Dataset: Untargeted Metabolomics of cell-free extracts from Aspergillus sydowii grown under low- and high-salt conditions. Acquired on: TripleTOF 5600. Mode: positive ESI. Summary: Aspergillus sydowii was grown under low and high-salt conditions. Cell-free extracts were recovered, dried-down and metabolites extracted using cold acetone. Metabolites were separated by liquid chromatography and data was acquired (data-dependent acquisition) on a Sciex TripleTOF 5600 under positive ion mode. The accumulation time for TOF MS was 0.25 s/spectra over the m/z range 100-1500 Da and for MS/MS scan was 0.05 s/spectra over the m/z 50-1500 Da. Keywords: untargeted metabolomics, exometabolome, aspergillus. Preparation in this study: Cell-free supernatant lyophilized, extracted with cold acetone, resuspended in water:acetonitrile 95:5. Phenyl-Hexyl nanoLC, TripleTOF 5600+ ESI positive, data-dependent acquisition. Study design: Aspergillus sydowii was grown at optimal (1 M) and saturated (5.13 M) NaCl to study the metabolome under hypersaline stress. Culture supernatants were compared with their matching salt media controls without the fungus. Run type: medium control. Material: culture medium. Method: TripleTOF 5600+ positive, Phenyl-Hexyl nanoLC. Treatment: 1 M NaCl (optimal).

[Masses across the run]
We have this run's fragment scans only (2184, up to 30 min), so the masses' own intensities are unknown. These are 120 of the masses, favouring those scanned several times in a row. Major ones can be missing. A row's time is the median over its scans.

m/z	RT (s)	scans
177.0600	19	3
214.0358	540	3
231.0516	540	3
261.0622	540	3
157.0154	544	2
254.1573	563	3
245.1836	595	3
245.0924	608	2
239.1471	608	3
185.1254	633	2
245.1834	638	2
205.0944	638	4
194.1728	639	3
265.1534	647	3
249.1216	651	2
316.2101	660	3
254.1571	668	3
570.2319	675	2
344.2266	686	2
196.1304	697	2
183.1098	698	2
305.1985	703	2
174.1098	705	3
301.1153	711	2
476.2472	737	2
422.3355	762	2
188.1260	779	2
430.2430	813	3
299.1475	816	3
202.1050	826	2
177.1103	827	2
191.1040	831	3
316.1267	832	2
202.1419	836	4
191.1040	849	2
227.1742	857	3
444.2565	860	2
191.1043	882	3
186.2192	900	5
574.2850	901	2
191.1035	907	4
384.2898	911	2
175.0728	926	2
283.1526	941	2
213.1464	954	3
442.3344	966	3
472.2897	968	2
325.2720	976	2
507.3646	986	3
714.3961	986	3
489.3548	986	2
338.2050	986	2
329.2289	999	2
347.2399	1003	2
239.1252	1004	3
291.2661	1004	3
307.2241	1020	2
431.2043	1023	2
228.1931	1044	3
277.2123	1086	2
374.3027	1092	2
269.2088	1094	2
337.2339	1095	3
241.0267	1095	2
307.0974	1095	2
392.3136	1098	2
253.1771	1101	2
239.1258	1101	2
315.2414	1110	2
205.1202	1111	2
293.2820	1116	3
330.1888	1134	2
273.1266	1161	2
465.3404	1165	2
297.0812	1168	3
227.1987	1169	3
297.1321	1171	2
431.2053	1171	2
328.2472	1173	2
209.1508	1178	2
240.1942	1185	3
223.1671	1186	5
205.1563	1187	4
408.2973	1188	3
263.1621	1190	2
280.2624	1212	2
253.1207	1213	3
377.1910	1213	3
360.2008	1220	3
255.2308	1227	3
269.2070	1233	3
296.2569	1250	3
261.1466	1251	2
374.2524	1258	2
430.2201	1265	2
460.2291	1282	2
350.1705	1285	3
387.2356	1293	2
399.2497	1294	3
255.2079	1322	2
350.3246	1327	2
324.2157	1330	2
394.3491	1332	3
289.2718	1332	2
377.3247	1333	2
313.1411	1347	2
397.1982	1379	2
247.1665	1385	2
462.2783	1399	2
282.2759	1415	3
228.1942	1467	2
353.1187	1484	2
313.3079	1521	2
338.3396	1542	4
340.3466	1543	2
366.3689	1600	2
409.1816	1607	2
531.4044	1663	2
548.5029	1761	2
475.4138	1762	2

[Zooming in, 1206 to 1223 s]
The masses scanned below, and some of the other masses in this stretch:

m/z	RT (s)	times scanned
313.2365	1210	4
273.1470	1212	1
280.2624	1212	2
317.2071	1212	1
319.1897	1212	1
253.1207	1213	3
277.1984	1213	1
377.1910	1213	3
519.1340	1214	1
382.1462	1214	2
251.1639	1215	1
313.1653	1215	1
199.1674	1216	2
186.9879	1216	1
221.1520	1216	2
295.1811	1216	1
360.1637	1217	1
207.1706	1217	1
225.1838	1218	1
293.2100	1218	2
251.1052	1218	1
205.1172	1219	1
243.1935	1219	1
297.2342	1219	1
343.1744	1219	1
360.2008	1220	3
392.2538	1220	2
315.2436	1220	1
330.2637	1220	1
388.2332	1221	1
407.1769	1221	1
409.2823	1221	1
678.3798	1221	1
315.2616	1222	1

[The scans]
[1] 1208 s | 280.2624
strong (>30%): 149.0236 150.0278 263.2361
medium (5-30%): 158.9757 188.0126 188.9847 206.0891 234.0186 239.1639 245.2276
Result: Best ion formula, uncertain: C18H34NO+.

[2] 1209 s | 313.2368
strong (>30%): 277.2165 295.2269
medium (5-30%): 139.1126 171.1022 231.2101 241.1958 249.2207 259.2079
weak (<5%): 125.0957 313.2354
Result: Best ion formula, uncertain: C18H33O4+. This scan alone may not settle the call. Estimated probability 0.82.
Annotated peaks:
  m/z 125.0957 C8H13O+
  m/z 139.1126 C9H15O+
  m/z 171.1022 C9H15O3+
  m/z 231.2101 C17H27+
  m/z 241.1958 C18H25+
  m/z 249.2207 C17H29O+ (loss of CH2O2 + H2O)
  m/z 259.2079 C18H27O+ (loss of 3 H2O)
  m/z 277.2165 C18H29O2+ (loss of 2 H2O)
  m/z 295.2269 C18H31O3+ (loss of H2O)
  m/z 313.2354 C18H33O4+ (precursor)

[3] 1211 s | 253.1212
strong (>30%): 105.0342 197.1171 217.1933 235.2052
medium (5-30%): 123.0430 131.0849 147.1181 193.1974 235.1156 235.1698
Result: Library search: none. Formula: undetermined. Low-mass fragments fit 147.1181 C11H15+.

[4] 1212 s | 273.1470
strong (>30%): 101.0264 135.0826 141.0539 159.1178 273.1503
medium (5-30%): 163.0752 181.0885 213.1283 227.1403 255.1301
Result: Best ion formula, uncertain: C17H21O3+.

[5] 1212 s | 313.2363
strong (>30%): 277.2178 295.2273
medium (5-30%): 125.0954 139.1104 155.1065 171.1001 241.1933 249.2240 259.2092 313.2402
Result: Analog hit: FA 18:2;O | [M+H]+ | delta +15.9949 | +O. Ion C18H33O4+, neutral C18H32O4. The link is tentative.
Annotated peaks:
  m/z 125.0954 C8H13O+
  m/z 155.1065 C9H15O2+
  m/z 249.2240 C17H29O+ (loss of CH2O2 + H2O)
  m/z 259.2092 C18H27O+ (loss of 3 H2O)
  m/z 277.2178 C18H29O2+ (loss of 2 H2O)
  m/z 295.2273 C18H31O3+ (loss of H2O)
  m/z 313.2402 C18H33O4+ (precursor)

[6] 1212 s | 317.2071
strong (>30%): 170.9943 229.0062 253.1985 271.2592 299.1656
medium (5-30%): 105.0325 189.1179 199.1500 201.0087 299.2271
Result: Best ion formula, uncertain: C20H29O3+. This scan alone may not settle the call.

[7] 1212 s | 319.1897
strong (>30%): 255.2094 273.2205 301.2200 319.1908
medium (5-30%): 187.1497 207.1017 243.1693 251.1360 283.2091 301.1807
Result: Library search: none. Formula: undetermined. Mass differences fit H2O to 301.1807, C5H8O4 to 187.1497.

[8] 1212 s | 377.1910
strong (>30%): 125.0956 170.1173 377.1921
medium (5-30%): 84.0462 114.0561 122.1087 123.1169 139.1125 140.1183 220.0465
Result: Best ion formula, uncertain: C21H29O6+. This spectrum alone may not be enough to confirm it.

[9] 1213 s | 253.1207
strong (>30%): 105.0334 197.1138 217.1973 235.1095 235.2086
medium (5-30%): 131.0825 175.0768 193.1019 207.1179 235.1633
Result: Composition C17H17O2+; not identified further. This scan alone may not settle the call.

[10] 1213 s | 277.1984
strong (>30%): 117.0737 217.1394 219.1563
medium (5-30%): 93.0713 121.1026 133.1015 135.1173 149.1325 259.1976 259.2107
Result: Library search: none. Formula: undetermined. Low-mass fragments fit 121.1026 C9H13+, 93.0713 C7H9+.

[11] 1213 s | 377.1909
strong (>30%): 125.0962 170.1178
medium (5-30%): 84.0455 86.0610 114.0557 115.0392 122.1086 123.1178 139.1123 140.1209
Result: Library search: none. Ranked ion formulas (unconfirmed): C16H29N2O8+, score 0.32. Low-mass fragments fit 123.1178 C9H15+, 114.0557 C5H8NO2+, 86.0610 C4H8NO+, 84.0455 C4H6NO+. Possible markers: 84.0455 (glutamate or glutamine fragment).

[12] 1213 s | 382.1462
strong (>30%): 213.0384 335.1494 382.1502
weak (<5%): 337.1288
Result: Best ion formula, uncertain: C16H25NNaO8+. Estimated probability 0.64.
Annotated peaks:
  m/z 337.1288 C15H22NaO7+ (loss of CH3NO)
  m/z 382.1502 C16H25NNaO8+ (precursor)

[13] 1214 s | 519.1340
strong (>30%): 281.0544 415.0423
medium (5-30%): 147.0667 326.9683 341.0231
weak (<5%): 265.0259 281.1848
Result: Likely siloxane background ion. Estimated probability 0.95.

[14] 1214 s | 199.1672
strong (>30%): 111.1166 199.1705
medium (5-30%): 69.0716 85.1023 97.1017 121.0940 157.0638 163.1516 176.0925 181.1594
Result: Ion C12H23O2+, likely [M+H]+ of C12H22O2; structure open. Estimated probability 0.72.
Annotated peaks:
  m/z 69.0716 C5H9+
  m/z 85.1023 C6H13+
  m/z 97.1017 C7H13+
  m/z 111.1166 C8H15+ (loss of C4H8O2)
  m/z 181.1594 C12H21O+ (loss of H2O)
  m/z 199.1705 C12H23O2+ (precursor)

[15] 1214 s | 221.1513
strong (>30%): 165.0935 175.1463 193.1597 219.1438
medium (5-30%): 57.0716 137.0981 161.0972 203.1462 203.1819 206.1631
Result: Composition C14H21O2+; not identified further. This scan alone may not settle the call.

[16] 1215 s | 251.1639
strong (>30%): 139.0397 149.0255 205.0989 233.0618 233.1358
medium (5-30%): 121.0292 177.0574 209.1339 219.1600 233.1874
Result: Ion C15H23O3+, likely [M+H]+ of C15H22O3; structure open.

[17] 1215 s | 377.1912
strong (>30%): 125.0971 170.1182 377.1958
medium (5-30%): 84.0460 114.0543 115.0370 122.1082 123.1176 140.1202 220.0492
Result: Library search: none. Formula: undetermined. Low-mass fragments fit 123.1176 C9H15+, 84.0460 C4H6NO+. Possible markers: 84.0460 (glutamate or glutamine fragment).

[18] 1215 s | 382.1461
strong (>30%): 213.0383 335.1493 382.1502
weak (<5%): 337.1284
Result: Best ion formula, uncertain: C16H25NNaO8+. Estimated probability 0.64.
Annotated peaks:
  m/z 337.1284 C15H22NaO7+ (loss of CH3NO)
  m/z 382.1502 C16H25NNaO8+ (precursor)

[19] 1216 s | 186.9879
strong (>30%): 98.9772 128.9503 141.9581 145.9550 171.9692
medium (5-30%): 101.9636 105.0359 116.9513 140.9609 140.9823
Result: Likely inorganic or metal-containing ion. Estimated probability 0.80.

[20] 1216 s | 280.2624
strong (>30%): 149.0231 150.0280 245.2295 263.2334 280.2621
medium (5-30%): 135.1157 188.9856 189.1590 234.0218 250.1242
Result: Best ion formula, uncertain: C18H34NO+.

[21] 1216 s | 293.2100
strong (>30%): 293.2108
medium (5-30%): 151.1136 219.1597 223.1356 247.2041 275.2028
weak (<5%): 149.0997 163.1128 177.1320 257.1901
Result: Ion C18H29O3+, likely [M+H]+ of C18H28O3; structure open. Estimated probability 0.83.
Annotated peaks:
  m/z 151.1136 C10H15O+
  m/z 163.1128 C11H15O+
  m/z 223.1356 C13H19O3+ (loss of C5H10)
  m/z 247.2041 C17H27O+ (loss of CH2O2)
  m/z 257.1901 C18H25O+ (loss of 2 H2O)
  m/z 275.2028 C18H27O2+ (loss of H2O)
  m/z 293.2108 C18H29O3+ (precursor)

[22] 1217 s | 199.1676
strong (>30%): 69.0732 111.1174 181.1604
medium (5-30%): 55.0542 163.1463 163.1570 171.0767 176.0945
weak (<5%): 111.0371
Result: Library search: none. Formula: undetermined. Low-mass fragments fit 111.1174 C8H15+, 55.0542 C4H7+.

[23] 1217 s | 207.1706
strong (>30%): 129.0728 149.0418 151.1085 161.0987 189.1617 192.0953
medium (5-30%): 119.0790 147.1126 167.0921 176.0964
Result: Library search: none. Formula: undetermined. Mass differences fit H2O to 189.1617, C4H8 to 151.1085.

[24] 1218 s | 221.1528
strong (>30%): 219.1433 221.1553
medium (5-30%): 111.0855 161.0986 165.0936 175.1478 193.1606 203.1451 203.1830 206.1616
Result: Composition C14H21O2+; not identified further. This scan alone may not settle the call.

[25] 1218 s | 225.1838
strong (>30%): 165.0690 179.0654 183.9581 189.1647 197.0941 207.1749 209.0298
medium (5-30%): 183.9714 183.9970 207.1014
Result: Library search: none. Formula: undetermined. Mass differences fit H2O to 207.1749, 2 H2O to 189.1647.

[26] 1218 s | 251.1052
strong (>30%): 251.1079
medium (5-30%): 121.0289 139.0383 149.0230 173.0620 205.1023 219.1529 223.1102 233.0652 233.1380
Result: Best ion formula, uncertain: C17H15O2+.

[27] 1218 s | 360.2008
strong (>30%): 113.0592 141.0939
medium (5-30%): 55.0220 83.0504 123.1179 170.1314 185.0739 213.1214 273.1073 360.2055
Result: Ion C17H30NO7+, likely [M+NH4]+ of C17H26O7; structure open. This scan alone may not settle the call. Estimated probability 0.90.
Annotated peaks:
  m/z 83.0504 C5H7O+
  m/z 113.0592 C6H9O2+
  m/z 123.1179 C9H15+
  m/z 360.2055 C17H30NO7+ (precursor)

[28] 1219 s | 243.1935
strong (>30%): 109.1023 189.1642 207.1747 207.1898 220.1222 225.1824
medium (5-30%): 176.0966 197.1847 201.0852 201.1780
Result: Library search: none. Formula: undetermined. Mass differences fit 2 H2O to 207.1747, 3 H2O to 189.1642.

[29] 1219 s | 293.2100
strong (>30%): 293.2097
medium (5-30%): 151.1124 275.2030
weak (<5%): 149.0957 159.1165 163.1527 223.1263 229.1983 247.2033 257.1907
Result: Ion C18H29O3+, likely [M+H]+ of C18H28O3; structure open. Estimated probability 0.79.
Annotated peaks:
  m/z 149.0957 C10H13O+
  m/z 151.1124 C10H15O+
  m/z 159.1165 C12H15+
  m/z 229.1983 C17H25+ (loss of CH2O2 + H2O)
  m/z 257.1907 C18H25O+ (loss of 2 H2O)
  m/z 275.2030 C18H27O2+ (loss of H2O)
  m/z 293.2097 C18H29O3+ (precursor)

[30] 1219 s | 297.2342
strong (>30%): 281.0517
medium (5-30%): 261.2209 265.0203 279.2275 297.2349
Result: Likely siloxane background ion. Estimated probability 0.95.

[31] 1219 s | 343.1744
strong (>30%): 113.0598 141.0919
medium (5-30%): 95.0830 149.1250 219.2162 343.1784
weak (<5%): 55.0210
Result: Comes out with scan 27, and the two masses fit one molecule, C17H26O7, as [M+NH4]+ there and [M+H]+ here. The ion is then C17H27O7+.
Annotated peaks:
  m/z 113.0598 C6H9O2+
  m/z 141.0919 C8H13O2+
  m/z 343.1784 C17H27O7+ (precursor)

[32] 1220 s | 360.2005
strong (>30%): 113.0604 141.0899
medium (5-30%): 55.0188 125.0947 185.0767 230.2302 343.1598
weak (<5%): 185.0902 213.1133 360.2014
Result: Ion C17H30NO7+, likely [M+NH4]+ of C17H26O7; structure open. This scan alone may not settle the call. Estimated probability 0.90.
Annotated peaks:
  m/z 55.0188 C3H3O+
  m/z 113.0604 C6H9O2+
  m/z 141.0899 C8H13O2+
  m/z 213.1133 C11H17O4+
  m/z 360.2014 C17H30NO7+ (precursor)

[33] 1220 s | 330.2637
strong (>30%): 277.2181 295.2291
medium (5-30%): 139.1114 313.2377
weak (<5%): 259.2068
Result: Ion C18H36NO4+, likely [M+NH4]+ of C18H32O4; structure open. Estimated probability 0.98.
Annotated peaks:
  m/z 139.1114 C9H15O+
  m/z 259.2068 C18H27O+
  m/z 277.2181 C18H29O2+ (loss of 2 H2O + NH3)
  m/z 295.2291 C18H31O3+ (loss of H2O + NH3)
  m/z 313.2377 C18H33O4+ (loss of NH3)

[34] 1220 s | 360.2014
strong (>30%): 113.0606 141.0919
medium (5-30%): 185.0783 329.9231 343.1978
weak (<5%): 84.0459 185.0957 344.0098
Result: Ion C17H30NO7+, likely [M+NH4]+ of C17H26O7; structure open. This scan alone may not settle the call. Estimated probability 0.89.
Annotated peaks:
  m/z 113.0606 C6H9O2+
  m/z 141.0919 C8H13O2+
  m/z 185.0957 C13H13O+

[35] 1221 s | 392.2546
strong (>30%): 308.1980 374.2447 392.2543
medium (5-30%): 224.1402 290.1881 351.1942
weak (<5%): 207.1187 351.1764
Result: Ion C21H34N3O4+, likely [M+H]+ of C21H33N3O4; structure open. Estimated probability 0.98. Class: Benzene and substituted derivatives.
Ranked candidates for C21H33N3O4 [M+H]+:
  CC(C)(C)C(=O)Nc1cc(NC(=O)C(C)(C)C)c(O)c(NC(=O)C(C)(C)C)c1 (in silico), p=0.04
  CC(C)CC(=O)Nc1cc(NC(=O)CC(C)C)c(O)c(NC(=O)CC(C)C)c1 (in silico), p=0.04
  CCCCC(=O)Nc1cc(NC(=O)CCCC)c(O)c(NC(=O)CCCC)c1 (in silico), p=0.03
  something else, p=0.89
Annotated peaks:
  m/z 207.1187 C16H15+
  m/z 224.1402 C11H18N3O2+
  m/z 290.1881 C16H24N3O2+
  m/z 308.1980 C16H26N3O3+ (loss of C5H8O)
  m/z 374.2447 C21H32N3O3+ (loss of H2O)
  m/z 392.2543 C21H34N3O4+ (precursor)

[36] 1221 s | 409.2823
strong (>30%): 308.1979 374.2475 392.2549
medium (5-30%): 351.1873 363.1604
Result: Elutes with scan 35, and together they fit one molecule, C21H33N3O4, as [M+H]+ there and [M+NH4]+ here. That would make the ion C21H37N4O4+.
Ranked candidates for C21H33N3O4 [M+NH4]+:
  CC(C)(C)C(=O)Nc1cc(NC(=O)C(C)(C)C)c(O)c(NC(=O)C(C)(C)C)c1 (in silico), p=0.17
  something else, p=0.83
Annotated peaks:
  m/z 308.1979 C16H26N3O3+
  m/z 374.2475 C21H32N3O3+ (loss of H2O + NH3)
  m/z 392.2549 C21H34N3O4+ (loss of NH3)

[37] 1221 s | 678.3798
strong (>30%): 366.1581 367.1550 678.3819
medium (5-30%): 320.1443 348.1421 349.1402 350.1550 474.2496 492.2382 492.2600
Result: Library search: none. Ranked ion formulas (unconfirmed): C36H56NO11+, score 0.19.

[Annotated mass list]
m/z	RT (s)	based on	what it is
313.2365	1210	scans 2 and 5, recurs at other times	probably C18H32O4 [M+H]+ (perhaps background, or a peak's tail)
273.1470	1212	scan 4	tentatively C17H21O3+
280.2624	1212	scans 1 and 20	tentatively C18H34NO+
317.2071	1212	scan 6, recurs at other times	tentatively C20H29O3+ (perhaps background, or a peak's tail)
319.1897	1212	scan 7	unknown
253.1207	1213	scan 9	probably C17H17O2+
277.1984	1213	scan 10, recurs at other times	unknown (perhaps background, or a peak's tail)
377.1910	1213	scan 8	tentatively C21H29O6+
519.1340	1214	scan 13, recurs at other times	probably a siloxane background ion (perhaps background, or a peak's tail)
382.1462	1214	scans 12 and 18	tentatively C16H25NNaO8+
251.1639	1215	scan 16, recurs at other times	probably C15H22O3 [M+H]+ (perhaps background, or a peak's tail)
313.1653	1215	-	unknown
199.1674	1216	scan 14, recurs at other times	probably C12H22O2 [M+H]+ (perhaps background, or a peak's tail)
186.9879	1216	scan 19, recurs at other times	probably an inorganic or metal-containing ion (perhaps background, or a peak's tail)
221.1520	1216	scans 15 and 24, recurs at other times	probably C14H21O2+ (perhaps background, or a peak's tail)
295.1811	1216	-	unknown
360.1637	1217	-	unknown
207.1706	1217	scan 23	unknown
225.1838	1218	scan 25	unknown
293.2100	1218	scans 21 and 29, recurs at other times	probably C18H28O3 [M+H]+ (perhaps background, or a peak's tail)
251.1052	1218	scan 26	tentatively C17H15O2+
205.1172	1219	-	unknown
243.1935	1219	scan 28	unknown
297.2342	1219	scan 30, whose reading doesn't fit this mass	unknown
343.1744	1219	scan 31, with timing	probably [M+H]+ of the molecule that gives 360.2008 (C17H26O7)
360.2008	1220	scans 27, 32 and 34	probably C17H26O7 [M+NH4]+
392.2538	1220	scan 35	probably C21H33N3O4 [M+H]+
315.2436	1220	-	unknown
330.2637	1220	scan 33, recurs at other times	probably C18H32O4 [M+NH4]+ (perhaps background, or a peak's tail)
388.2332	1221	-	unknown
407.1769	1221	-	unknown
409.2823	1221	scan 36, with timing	probably [M+NH4]+ of the molecule that gives 392.2538 (C21H33N3O4)
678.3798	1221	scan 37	unknown
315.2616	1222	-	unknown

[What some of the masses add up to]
- At 1220 s, 2 masses probably come from one molecule, C17H26O7: 360.2008 [M+NH4]+ and 343.1744 [M+H]+.
- At 1220 s, 2 masses probably come from one molecule, C21H33N3O4: 392.2538 [M+H]+ and 409.2823 [M+NH4]+.